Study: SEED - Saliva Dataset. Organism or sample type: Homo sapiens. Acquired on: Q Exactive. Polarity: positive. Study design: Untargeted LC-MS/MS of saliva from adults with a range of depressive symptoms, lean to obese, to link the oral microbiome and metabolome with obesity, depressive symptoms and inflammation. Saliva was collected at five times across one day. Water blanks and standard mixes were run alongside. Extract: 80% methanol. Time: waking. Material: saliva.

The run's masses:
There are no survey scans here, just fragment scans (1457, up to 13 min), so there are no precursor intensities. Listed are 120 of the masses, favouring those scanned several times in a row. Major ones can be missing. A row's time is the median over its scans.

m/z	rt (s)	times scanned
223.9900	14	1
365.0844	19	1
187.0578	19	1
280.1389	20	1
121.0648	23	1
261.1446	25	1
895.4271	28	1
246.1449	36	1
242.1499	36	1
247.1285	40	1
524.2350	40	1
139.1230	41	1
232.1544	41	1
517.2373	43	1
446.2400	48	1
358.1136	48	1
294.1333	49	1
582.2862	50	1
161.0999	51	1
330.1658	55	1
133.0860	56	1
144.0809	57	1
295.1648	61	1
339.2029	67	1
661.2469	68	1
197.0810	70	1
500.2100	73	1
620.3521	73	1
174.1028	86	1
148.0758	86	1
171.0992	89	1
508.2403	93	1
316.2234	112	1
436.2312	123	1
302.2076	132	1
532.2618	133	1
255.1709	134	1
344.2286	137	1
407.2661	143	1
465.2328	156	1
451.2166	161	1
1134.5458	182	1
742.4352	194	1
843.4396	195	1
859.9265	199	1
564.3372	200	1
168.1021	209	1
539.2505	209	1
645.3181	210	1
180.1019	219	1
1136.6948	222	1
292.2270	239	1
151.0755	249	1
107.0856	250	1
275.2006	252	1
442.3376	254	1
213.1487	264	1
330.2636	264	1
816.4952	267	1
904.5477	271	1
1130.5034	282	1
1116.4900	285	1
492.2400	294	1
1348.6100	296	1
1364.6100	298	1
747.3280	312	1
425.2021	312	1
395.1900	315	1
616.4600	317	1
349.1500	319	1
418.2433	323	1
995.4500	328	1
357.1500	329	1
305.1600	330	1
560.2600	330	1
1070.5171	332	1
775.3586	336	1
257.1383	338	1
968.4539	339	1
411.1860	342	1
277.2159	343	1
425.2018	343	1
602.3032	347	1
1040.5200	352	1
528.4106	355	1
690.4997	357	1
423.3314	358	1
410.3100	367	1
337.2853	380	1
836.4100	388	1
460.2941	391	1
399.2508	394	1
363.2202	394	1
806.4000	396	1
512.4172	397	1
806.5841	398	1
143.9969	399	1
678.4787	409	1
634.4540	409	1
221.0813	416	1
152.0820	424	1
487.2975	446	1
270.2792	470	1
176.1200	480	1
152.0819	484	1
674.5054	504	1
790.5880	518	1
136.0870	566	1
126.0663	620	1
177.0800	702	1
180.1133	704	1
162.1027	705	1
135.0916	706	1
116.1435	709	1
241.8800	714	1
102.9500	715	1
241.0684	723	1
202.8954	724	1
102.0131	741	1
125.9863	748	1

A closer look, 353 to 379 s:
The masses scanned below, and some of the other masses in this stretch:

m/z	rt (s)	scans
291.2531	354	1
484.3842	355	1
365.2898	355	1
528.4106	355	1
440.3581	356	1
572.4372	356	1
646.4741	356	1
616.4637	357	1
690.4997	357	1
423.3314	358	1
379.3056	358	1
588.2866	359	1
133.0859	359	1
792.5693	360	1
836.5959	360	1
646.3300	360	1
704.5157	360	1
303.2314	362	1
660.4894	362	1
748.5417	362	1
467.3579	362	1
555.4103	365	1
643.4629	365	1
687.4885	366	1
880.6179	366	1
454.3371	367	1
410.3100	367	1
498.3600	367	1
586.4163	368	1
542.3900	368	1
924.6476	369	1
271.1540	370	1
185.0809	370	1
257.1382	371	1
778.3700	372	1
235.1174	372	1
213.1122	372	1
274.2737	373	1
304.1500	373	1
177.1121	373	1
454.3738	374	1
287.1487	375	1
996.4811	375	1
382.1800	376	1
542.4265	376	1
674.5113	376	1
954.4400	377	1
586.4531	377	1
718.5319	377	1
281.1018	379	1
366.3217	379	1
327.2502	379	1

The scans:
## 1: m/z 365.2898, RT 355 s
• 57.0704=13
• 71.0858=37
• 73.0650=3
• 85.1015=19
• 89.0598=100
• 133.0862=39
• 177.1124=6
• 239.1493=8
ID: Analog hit: Laureth-5 | CCCCCCCCCCCCOCCOCCOCCOCCOCCO | [M+H]+ | delta -42.0470 | -C3H6. Formula C19H40O6, [M+H]+. Most simply C3H6 fewer (shorter chain), position undetermined. The link is tentative.
Assigned peaks:
- 239.1493 = C10H23O6+ (loss of C9H18)
- 177.1124 = C8H17O4+ (loss of C11H24O2)
- 133.0862 = C6H13O3+
- 89.0598 = C4H9O2+
- 85.1015 = C6H13+
- 73.0650 = C4H9O+
- 71.0858 = C5H11+
- 57.0704 = C4H9+

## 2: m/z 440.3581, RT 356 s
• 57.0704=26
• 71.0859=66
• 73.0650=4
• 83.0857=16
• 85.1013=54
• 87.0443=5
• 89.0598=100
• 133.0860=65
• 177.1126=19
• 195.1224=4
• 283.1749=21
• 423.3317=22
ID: Tentatively CCCCCCCCCCOCCOCCOCCOCCOCCOCCO or a related isomer (C22H46O7, [M+NH4]+). Estimated probability 0.64. Likely class: Organooxygen compounds.
Assigned peaks:
- 423.3317 = C22H47O7+ (loss of NH3)
- 283.1749 = C12H27O7+ (loss of C10H23N)
- 195.1224 = C8H19O5+
- 177.1126 = C8H17O4+
- 133.0860 = C6H13O3+
- 89.0598 = C4H9O2+
- 87.0443 = C4H7O2+
- 85.1013 = C6H13+
- 83.0857 = C6H11+
- 73.0650 = C4H9O+
- 71.0859 = C5H11+
- 57.0704 = C4H9+

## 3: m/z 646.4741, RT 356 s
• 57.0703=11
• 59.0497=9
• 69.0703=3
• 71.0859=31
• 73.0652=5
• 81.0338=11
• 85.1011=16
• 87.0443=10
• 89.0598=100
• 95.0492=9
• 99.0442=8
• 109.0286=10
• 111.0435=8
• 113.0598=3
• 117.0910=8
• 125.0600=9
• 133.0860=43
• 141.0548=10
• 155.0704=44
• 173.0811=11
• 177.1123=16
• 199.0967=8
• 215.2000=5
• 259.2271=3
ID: C31H68NO12+; most likely C31H64O12 as [M+NH4]+. No structure assigned. Estimated probability 0.94. Likely class: Organooxygen compounds.
Assigned peaks:
- 215.2000 = C13H27O2+
- 199.0967 = C10H15O4+
- 177.1123 = C8H17O4+
- 173.0811 = C8H13O4+
- 155.0704 = C8H11O3+
- 141.0548 = C7H9O3+
- 133.0860 = C6H13O3+
- 125.0600 = C7H9O2+
- 117.0910 = C6H13O2+
- 111.0435 = C6H7O2+
- 109.0286 = C6H5O2+
- 99.0442 = C5H7O2+
- 95.0492 = C6H7O+
- 89.0598 = C4H9O2+
- 87.0443 = C4H7O2+
- 85.1011 = C6H13+
- 81.0338 = C5H5O+
- 73.0652 = C4H9O+
- 71.0859 = C5H11+
- 59.0497 = C3H7O+
- 57.0703 = C4H9+
Ranked candidates for C31H64O12 [M+NH4]+:
- CCCCCCCCCOCCOCCOCCOCCOCCOCCOCCOCCOCCOCCOCCO, p=0.45
- not listed, p=0.55

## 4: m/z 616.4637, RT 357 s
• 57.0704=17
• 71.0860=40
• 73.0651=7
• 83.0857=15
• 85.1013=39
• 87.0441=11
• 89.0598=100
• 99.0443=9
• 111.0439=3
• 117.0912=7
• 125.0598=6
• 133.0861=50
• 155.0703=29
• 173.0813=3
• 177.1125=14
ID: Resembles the [M+NH4]+ spectrum of Polidocanol (CCCCCCCCCCCCOCCOCCOCCOCCOCCOCCOCCOCCOCCO, m/z 600.4681); the precursor differs by +O. Likely C30H62O11, observed as [M+NH4]+. The scaffold is a hypothesis.
Assigned peaks:
- 177.1125 = C8H17O4+
- 133.0861 = C6H13O3+
- 117.0912 = C6H13O2+
- 89.0598 = C4H9O2+
- 87.0441 = C4H7O2+
- 85.1013 = C6H13+
- 83.0857 = C6H11+
- 73.0651 = C4H9O+
- 71.0860 = C5H11+
- 57.0704 = C4H9+

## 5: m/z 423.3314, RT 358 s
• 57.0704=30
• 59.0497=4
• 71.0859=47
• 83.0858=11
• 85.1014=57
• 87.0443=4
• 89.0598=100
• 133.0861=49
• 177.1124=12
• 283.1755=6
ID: Comes out with scan 2, and together they fit one molecule, C22H46O7, as [M+NH4]+ there and [M+H]+ here. The ion is then C22H47O7+.
Assigned peaks:
- 283.1755 = C12H27O7+ (loss of C10H20)
- 177.1124 = C8H17O4+
- 133.0861 = C6H13O3+
- 89.0598 = C4H9O2+
- 85.1014 = C6H13+
- 83.0858 = C6H11+
- 71.0859 = C5H11+
- 59.0497 = C3H7O+
- 57.0704 = C4H9+

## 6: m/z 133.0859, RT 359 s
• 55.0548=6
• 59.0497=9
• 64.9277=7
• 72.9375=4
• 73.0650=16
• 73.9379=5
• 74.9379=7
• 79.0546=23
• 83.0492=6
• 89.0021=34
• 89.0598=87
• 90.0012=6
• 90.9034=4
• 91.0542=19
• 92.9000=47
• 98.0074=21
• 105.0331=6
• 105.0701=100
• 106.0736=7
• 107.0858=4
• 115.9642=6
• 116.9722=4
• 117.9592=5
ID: The ion is C6H13O3+. This ion alone may not settle the call.

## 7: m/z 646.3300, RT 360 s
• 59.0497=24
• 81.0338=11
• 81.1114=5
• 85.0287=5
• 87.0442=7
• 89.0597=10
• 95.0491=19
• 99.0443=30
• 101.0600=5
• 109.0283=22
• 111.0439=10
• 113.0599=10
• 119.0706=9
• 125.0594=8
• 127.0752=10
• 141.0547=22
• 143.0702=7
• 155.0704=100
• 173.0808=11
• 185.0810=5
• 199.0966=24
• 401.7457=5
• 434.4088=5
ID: Best ion formula, uncertain: C27H52NO16+. Estimated probability 0.74.
Assigned peaks:
- 199.0966 = C10H15O4+
- 185.0810 = C9H13O4+
- 173.0808 = C8H13O4+
- 155.0704 = C8H11O3+
- 143.0702 = C7H11O3+
- 141.0547 = C7H9O3+
- 127.0752 = C7H11O2+
- 125.0594 = C7H9O2+
- 119.0706 = C5H11O3+
- 113.0599 = C6H9O2+
- 111.0439 = C6H7O2+
- 109.0283 = C6H5O2+
- 101.0600 = C5H9O2+
- 99.0443 = C5H7O2+
- 95.0491 = C6H7O+
- 89.0597 = C4H9O2+
- 87.0442 = C4H7O2+
- 85.0287 = C4H5O2+
- 81.0338 = C5H5O+
- 59.0497 = C3H7O+

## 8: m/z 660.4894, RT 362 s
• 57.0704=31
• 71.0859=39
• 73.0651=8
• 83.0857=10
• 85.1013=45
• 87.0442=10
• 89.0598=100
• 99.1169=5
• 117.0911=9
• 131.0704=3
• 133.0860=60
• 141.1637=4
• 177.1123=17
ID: Tentatively CCCCCCCCCCOCCOCCOCCOCCOCCOCCOCCOCCOCCOCCOCCO or a related isomer (C32H66O12, [M+NH4]+). Estimated probability 0.61. Likely class: Organooxygen compounds.
Assigned peaks:
- 177.1123 = C8H17O4+
- 141.1637 = C10H21+
- 133.0860 = C6H13O3+
- 117.0911 = C6H13O2+
- 99.1169 = C7H15+
- 89.0598 = C4H9O2+
- 87.0442 = C4H7O2+
- 85.1013 = C6H13+
- 83.0857 = C6H11+
- 73.0651 = C4H9O+
- 71.0859 = C5H11+
- 57.0704 = C4H9+

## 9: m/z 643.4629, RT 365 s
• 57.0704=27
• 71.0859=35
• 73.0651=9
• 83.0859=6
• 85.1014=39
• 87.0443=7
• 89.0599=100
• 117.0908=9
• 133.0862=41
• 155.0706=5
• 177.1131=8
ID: Appears at about the same time as scan 8, and the two masses fit one molecule, C32H66O12, as [M+NH4]+ there and [M+H]+ here. That would make the ion C32H67O12+.
Assigned peaks:
- 177.1131 = C8H17O4+
- 155.0706 = C8H11O3+
- 133.0862 = C6H13O3+
- 117.0908 = C6H13O2+
- 89.0599 = C4H9O2+
- 87.0443 = C4H7O2+
- 85.1014 = C6H13+
- 83.0859 = C6H11+
- 73.0651 = C4H9O+
- 71.0859 = C5H11+
- 57.0704 = C4H9+

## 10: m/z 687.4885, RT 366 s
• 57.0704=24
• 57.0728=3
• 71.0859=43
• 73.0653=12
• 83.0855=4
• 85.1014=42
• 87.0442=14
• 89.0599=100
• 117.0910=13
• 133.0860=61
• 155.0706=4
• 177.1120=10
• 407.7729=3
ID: C34H71O13+; most likely C34H70O13 as [M+H]+. No structure assigned. Estimated probability 0.95. Likely class: Organooxygen compounds.
Assigned peaks:
- 177.1120 = C8H17O4+
- 133.0860 = C6H13O3+
- 117.0910 = C6H13O2+
- 89.0599 = C4H9O2+
- 87.0442 = C4H7O2+
- 85.1014 = C6H13+
- 83.0855 = C6H11+
- 73.0653 = C4H9O+
- 71.0859 = C5H11+
- 57.0704 = C4H9+
Ranked candidates for C34H70O13 [M+H]+:
- CCCCCCCCCCOCCOCCOCCOCCOCCOCCOCCOCCOCCOCCOCCOCCO, p=0.48
- not listed, p=0.52

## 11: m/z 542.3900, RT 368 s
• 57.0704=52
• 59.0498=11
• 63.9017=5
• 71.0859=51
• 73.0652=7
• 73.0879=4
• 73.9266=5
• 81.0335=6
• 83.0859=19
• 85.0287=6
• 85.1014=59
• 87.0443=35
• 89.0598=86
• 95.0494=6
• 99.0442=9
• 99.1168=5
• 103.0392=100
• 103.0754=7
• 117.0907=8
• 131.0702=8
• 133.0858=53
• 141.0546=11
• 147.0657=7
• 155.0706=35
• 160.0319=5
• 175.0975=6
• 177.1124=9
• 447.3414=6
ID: C26H56NO10+; most likely C26H52O10 as [M+NH4]+. No structure assigned. Estimated probability 0.98. Likely class: Carboxylic acids and derivatives.
Assigned peaks:
- 177.1124 = C8H17O4+
- 175.0975 = C8H15O4+
- 155.0706 = C8H11O3+
- 147.0657 = C6H11O4+
- 141.0546 = C7H9O3+
- 133.0858 = C6H13O3+
- 131.0702 = C6H11O3+
- 117.0907 = C6H13O2+
- 103.0754 = C5H11O2+
- 103.0392 = C4H7O3+
- 99.1168 = C7H15+
- 99.0442 = C5H7O2+
- 95.0494 = C6H7O+
- 89.0598 = C4H9O2+
- 87.0443 = C4H7O2+
- 85.1014 = C6H13+
- 85.0287 = C4H5O2+
- 83.0859 = C6H11+
- 81.0335 = C5H5O+
- 73.0652 = C4H9O+
- 71.0859 = C5H11+
- 59.0498 = C3H7O+
- 57.0704 = C4H9+
Ranked candidates for C26H52O10 [M+NH4]+:
- CCCCCCCCCCOCCOCCOCCOCCOCCOCCOCCOCC(=O)O, p=0.50
- CCCCCCOCCOCCOCCOCCOCCOCCOCCOCC(=O)OC(C)(C)C, p=0.18
- not listed, p=0.32

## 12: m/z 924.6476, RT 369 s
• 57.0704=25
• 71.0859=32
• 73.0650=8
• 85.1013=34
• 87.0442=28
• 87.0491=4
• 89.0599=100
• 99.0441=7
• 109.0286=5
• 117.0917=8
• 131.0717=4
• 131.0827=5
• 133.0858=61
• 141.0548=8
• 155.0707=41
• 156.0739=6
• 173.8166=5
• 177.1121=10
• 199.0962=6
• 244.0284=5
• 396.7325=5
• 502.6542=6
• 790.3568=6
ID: Tentatively CCCCCCCCCCOCCOCCOCCOCCOCCOCCOCCOCCOCCOCCOCCOCCOCCOCCOCCOCCOCCO or a related isomer (C44H90O18, [M+NH4]+). Estimated probability 0.51.
Assigned peaks:
- 199.0962 = C10H15O4+
- 177.1121 = C8H17O4+
- 155.0707 = C8H11O3+
- 141.0548 = C7H9O3+
- 133.0858 = C6H13O3+
- 117.0917 = C6H13O2+
- 109.0286 = C6H5O2+
- 99.0441 = C5H7O2+
- 89.0599 = C4H9O2+
- 87.0442 = C4H7O2+
- 85.1013 = C6H13+
- 73.0650 = C4H9O+
- 71.0859 = C5H11+
- 57.0704 = C4H9+
Ranked candidates for C44H90O18 [M+NH4]+:
- CCCCCCCCCCOCCOCCOCCOCCOCCOCCOCCOCCOCCOCCOCCOCCOCCOCCOCCOCCOCCO, p=0.41
- not listed, p=0.59

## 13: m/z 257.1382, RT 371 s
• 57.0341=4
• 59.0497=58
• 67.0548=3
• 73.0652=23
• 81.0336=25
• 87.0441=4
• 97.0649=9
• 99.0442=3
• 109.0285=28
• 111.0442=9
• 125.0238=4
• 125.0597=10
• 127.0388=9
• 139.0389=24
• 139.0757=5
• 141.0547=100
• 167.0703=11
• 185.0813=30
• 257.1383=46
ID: Level 4: C13H20O5 | [M+H]+.
Assigned peaks:
- 257.1383 = C13H21O5+ (precursor)
- 185.0813 = C9H13O4+ (loss of C4H8O)
- 167.0703 = C9H11O3+ (loss of C4H10O2)
- 141.0547 = C7H9O3+ (loss of C6H12O2)
- 139.0757 = C8H11O2+ (loss of C5H10O3)
- 139.0389 = C7H7O3+ (loss of C6H14O2)
- 127.0388 = C6H7O3+ (loss of C7H14O2)
- 125.0597 = C7H9O2+ (loss of C6H12O3)
- 125.0238 = C6H5O3+ (loss of C7H16O2)
- 111.0442 = C6H7O2+ (loss of C7H14O3)
- 109.0285 = C6H5O2+ (loss of C7H16O3)
- 97.0649 = C6H9O+ (loss of C7H12O4)
- 87.0441 = C4H7O2+ (loss of C9H14O3)
- 81.0336 = C5H5O+ (loss of C8H16O4)
- 73.0652 = C4H9O+ (loss of C9H12O4)
- 59.0497 = C3H7O+ (loss of C10H14O4)

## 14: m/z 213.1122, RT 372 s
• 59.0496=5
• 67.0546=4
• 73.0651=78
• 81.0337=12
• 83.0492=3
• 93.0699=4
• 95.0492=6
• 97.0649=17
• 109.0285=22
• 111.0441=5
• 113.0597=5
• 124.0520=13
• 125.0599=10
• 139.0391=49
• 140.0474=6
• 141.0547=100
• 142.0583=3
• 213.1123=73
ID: The ion is C11H17O4+. Estimated probability 0.99.
Assigned peaks:
- 213.1123 = C11H17O4+ (precursor)
- 141.0547 = C7H9O3+ (loss of C4H8O)
- 139.0391 = C7H7O3+ (loss of C4H10O)
- 125.0599 = C7H9O2+ (loss of C4H8O2)
- 124.0520 = C7H8O2+•
- 113.0597 = C6H9O2+ (loss of C5H8O2)
- 111.0441 = C6H7O2+ (loss of C5H10O2)
- 109.0285 = C6H5O2+ (loss of C5H12O2)
- 97.0649 = C6H9O+ (loss of C5H8O3)
- 95.0492 = C6H7O+ (loss of C5H10O3)
- 93.0699 = C7H9+ (loss of C4H8O4)
- 81.0337 = C5H5O+ (loss of C6H12O3)
- 73.0651 = C4H9O+ (loss of C7H8O3)
- 59.0496 = C3H7O+ (loss of C8H10O3)

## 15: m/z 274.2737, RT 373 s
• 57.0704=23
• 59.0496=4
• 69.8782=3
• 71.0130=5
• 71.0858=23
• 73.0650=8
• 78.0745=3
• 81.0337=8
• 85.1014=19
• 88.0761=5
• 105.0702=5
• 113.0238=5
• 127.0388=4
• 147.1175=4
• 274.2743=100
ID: The ion is C16H36NO2+. Estimated probability 0.92.
Assigned peaks:
- 274.2743 = C16H36NO2+ (precursor)
- 85.1014 = C6H13+ (loss of C10H23NO2)
- 73.0650 = C4H9O+
- 71.0858 = C5H11+
- 59.0496 = C3H7O+
- 57.0704 = C4H9+

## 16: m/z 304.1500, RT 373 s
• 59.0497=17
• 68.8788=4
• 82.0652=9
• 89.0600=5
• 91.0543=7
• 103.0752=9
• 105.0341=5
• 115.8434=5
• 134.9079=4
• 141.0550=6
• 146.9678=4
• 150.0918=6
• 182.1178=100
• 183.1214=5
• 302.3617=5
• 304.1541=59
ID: Ranked ion formulas (unconfirmed): C12H22N3O6+ 0.83. Top candidate: [M+H]+ of C12H21N3O6. If C12H22N3O6+: assigned ions: 182.1178 C10H16NO2+, 150.0918 C9H12NO+, 141.0550 C7H9O3+, 105.0341 C7H5O+, 103.0752 C5H11O2+, 91.0543 C7H7+, 89.0600 C4H9O2+, 82.0652 C5H8N+, 59.0497 C3H7O+.

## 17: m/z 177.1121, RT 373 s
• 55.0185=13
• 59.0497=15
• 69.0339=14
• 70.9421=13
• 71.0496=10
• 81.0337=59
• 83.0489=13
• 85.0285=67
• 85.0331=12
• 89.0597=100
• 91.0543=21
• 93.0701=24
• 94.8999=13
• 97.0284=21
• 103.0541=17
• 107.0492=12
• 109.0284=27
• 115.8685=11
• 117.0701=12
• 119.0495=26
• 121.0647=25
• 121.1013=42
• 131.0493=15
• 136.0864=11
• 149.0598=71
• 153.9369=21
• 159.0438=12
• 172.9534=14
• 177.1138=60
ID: The ion is C8H17O4+. Estimated probability 0.94.
Assigned peaks:
- 177.1138 = C8H17O4+ (precursor)
- 107.0492 = C7H7O+
- 97.0284 = C5H5O2+
- 93.0701 = C7H9+
- 91.0543 = C7H7+
- 89.0597 = C4H9O2+ (loss of C4H8O2)
- 85.0285 = C4H5O2+
- 83.0489 = C5H7O+
- 81.0337 = C5H5O+
- 71.0496 = C4H7O+ (loss of C4H10O3)
- 69.0339 = C4H5O+
- 59.0497 = C3H7O+ (loss of C5H10O3)
- 55.0185 = C3H3O+

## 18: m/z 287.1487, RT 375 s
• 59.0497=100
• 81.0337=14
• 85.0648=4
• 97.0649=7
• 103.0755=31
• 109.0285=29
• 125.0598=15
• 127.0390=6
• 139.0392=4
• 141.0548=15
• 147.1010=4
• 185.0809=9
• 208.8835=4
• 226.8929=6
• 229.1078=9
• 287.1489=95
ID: Formula C14H22O6 ([M+H]+), rings plus double bonds: 4. No structure assigned.
Assigned peaks:
- 287.1489 = C14H23O6+ (precursor)
- 229.1078 = C11H17O5+ (loss of C3H6O)
- 185.0809 = C9H13O4+ (loss of C5H10O2)
- 141.0548 = C7H9O3+ (loss of C7H14O3)
- 139.0392 = C7H7O3+ (loss of C7H16O3)
- 127.0390 = C6H7O3+ (loss of C8H16O3)
- 125.0598 = C7H9O2+ (loss of C7H14O4)
- 109.0285 = C6H5O2+ (loss of C8H18O4)
- 103.0755 = C5H11O2+ (loss of C9H12O4)
- 97.0649 = C6H9O+ (loss of C8H14O5)
- 81.0337 = C5H5O+
- 59.0497 = C3H7O+

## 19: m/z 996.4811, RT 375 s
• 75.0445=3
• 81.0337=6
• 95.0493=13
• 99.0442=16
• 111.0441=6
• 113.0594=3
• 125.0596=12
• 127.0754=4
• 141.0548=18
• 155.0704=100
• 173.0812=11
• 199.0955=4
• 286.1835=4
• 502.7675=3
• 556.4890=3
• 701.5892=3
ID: By mass alone: 173.0812 C8H13O4+, 155.0704 C8H11O3+, 141.0548 C7H9O3+, 125.0596 C7H9O2+, 111.0441 C6H7O2+, 99.0442 C5H7O2+, 95.0493 C6H7O+, 81.0337 C5H5O+.

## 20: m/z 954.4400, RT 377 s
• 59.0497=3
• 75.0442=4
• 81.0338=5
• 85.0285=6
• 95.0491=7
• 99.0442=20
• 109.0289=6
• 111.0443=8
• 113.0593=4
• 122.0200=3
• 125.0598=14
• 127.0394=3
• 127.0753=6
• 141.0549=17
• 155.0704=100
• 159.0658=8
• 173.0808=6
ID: By mass alone: 155.0704 C8H11O3+, 141.0549 C7H9O3+, 127.0753 C7H11O2+, 125.0598 C7H9O2+, 111.0443 C6H7O2+, 109.0289 C6H5O2+, 99.0442 C5H7O2+, 95.0491 C6H7O+, 85.0285 C4H5O2+.

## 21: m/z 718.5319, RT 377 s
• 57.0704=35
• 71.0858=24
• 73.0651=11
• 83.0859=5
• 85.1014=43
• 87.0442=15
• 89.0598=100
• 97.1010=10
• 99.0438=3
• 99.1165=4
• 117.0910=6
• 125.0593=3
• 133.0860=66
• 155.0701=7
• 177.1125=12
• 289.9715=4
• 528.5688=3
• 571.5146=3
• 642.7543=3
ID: C35H76NO13+; most likely C35H72O13 as [M+NH4]+. No structure assigned. Estimated probability 0.98. Likely class: Organooxygen compounds.
Assigned peaks:
- 177.1125 = C8H17O4+
- 155.0701 = C8H11O3+
- 133.0860 = C6H13O3+
- 117.0910 = C6H13O2+
- 99.1165 = C7H15+
- 97.1010 = C7H13+
- 89.0598 = C4H9O2+
- 87.0442 = C4H7O2+
- 85.1014 = C6H13+
- 83.0859 = C6H11+
- 73.0651 = C4H9O+
- 71.0858 = C5H11+
- 57.0704 = C4H9+
Ranked candidates for C35H72O13 [M+NH4]+:
- CCCCCCCCCCCOCCOCCOCCOCCOCCOCCOCCOCCOCCOCCOCCOCCO, p=0.48
- not listed, p=0.52

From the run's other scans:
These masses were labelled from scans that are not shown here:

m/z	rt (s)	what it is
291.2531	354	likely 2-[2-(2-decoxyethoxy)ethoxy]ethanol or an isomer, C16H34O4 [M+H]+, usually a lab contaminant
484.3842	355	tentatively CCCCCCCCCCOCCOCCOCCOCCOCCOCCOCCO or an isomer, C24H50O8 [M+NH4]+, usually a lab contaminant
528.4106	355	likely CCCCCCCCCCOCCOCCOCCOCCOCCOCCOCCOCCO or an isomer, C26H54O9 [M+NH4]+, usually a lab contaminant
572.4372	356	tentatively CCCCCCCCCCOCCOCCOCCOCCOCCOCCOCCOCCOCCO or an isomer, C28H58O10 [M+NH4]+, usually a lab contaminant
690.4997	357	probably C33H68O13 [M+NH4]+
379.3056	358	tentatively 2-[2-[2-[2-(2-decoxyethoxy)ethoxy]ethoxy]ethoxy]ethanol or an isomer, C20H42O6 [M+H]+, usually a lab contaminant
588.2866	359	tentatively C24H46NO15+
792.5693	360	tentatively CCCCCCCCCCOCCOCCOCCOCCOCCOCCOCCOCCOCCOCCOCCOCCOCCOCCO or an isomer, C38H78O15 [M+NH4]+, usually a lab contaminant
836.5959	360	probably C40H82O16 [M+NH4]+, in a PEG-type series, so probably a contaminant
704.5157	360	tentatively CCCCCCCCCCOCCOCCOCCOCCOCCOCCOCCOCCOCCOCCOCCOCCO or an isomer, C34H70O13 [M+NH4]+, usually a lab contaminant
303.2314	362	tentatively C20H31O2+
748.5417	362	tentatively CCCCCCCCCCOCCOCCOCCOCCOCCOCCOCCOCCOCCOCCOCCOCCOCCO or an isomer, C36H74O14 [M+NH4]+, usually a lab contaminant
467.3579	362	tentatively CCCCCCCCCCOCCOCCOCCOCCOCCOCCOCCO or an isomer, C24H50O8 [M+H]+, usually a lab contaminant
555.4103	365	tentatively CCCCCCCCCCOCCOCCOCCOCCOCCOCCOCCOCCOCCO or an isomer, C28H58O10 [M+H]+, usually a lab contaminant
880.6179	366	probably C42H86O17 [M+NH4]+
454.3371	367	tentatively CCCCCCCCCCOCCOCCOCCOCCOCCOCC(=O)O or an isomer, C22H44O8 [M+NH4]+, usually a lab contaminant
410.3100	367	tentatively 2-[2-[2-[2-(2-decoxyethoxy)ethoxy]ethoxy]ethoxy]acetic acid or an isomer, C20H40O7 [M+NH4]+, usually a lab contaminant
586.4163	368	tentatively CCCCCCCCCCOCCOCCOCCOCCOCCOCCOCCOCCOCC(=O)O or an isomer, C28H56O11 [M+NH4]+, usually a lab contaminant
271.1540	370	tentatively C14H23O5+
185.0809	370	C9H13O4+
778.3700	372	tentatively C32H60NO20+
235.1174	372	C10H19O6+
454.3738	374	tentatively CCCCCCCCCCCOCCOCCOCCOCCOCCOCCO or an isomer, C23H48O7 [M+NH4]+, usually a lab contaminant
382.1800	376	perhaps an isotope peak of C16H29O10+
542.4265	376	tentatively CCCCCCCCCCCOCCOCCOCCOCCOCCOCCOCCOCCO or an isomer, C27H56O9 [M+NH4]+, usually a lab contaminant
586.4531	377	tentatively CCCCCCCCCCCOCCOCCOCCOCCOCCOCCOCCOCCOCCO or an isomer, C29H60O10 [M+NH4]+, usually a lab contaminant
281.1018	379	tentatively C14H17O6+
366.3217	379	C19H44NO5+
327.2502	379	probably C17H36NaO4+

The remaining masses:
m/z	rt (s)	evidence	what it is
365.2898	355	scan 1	probably C19H40O6 [M+H]+
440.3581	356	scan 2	tentatively CCCCCCCCCCOCCOCCOCCOCCOCCOCCO or an isomer, C22H46O7 [M+NH4]+, usually a lab contaminant
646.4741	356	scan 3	probably C31H64O12 [M+NH4]+
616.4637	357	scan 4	probably C30H62O11 [M+NH4]+, in a PEG-type series, so probably a contaminant
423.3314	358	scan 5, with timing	probably [M+H]+ of the molecule that gives 440.3581 (tentatively CCCCCCCCCCOCCOCCOCCOCCOCCOCCO or an isomer), usually a lab contaminant
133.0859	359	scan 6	probably C6H13O3+
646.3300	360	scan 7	tentatively C27H52NO16+
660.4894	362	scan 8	tentatively CCCCCCCCCCOCCOCCOCCOCCOCCOCCOCCOCCOCCOCCOCCO or an isomer, C32H66O12 [M+NH4]+, usually a lab contaminant
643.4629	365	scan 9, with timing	probably [M+H]+ of the molecule that gives 660.4894 (tentatively CCCCCCCCCCOCCOCCOCCOCCOCCOCCOCCOCCOCCOCCOCCO or an isomer), usually a lab contaminant
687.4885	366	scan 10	probably C34H70O13 [M+H]+, in a PEG-type series, so probably a contaminant
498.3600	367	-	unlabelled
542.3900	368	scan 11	probably C26H52O10 [M+NH4]+
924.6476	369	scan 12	tentatively CCCCCCCCCCOCCOCCOCCOCCOCCOCCOCCOCCOCCOCCOCCOCCOCCOCCOCCOCCOCCO or an isomer, C44H90O18 [M+NH4]+, usually a lab contaminant
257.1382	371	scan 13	probably C13H20O5 [M+H]+
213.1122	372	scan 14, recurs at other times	C11H17O4+ (perhaps background, or a peak's tail)
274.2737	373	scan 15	C16H36NO2+
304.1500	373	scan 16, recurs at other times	unlabelled (perhaps background, or a peak's tail)
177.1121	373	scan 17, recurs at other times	C8H17O4+ (perhaps background, or a peak's tail)
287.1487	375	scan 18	probably C14H22O6 [M+H]+
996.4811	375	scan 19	unlabelled
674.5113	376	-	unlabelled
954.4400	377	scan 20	unlabelled
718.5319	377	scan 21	probably C35H72O13 [M+NH4]+

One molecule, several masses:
- At 356 s, 2 masses probably come from one molecule, tentatively CCCCCCCCCCOCCOCCOCCOCCOCCOCCO or an isomer (C22H46O7), usually a lab contaminant: 440.3581 [M+NH4]+ and 423.3314 [M+H]+.
- At 362 s, 2 masses probably come from one molecule, tentatively CCCCCCCCCCOCCOCCOCCOCCOCCOCCOCCOCCOCCOCCOCCO or an isomer (C32H66O12), usually a lab contaminant: 660.4894 [M+NH4]+ and 643.4629 [M+H]+.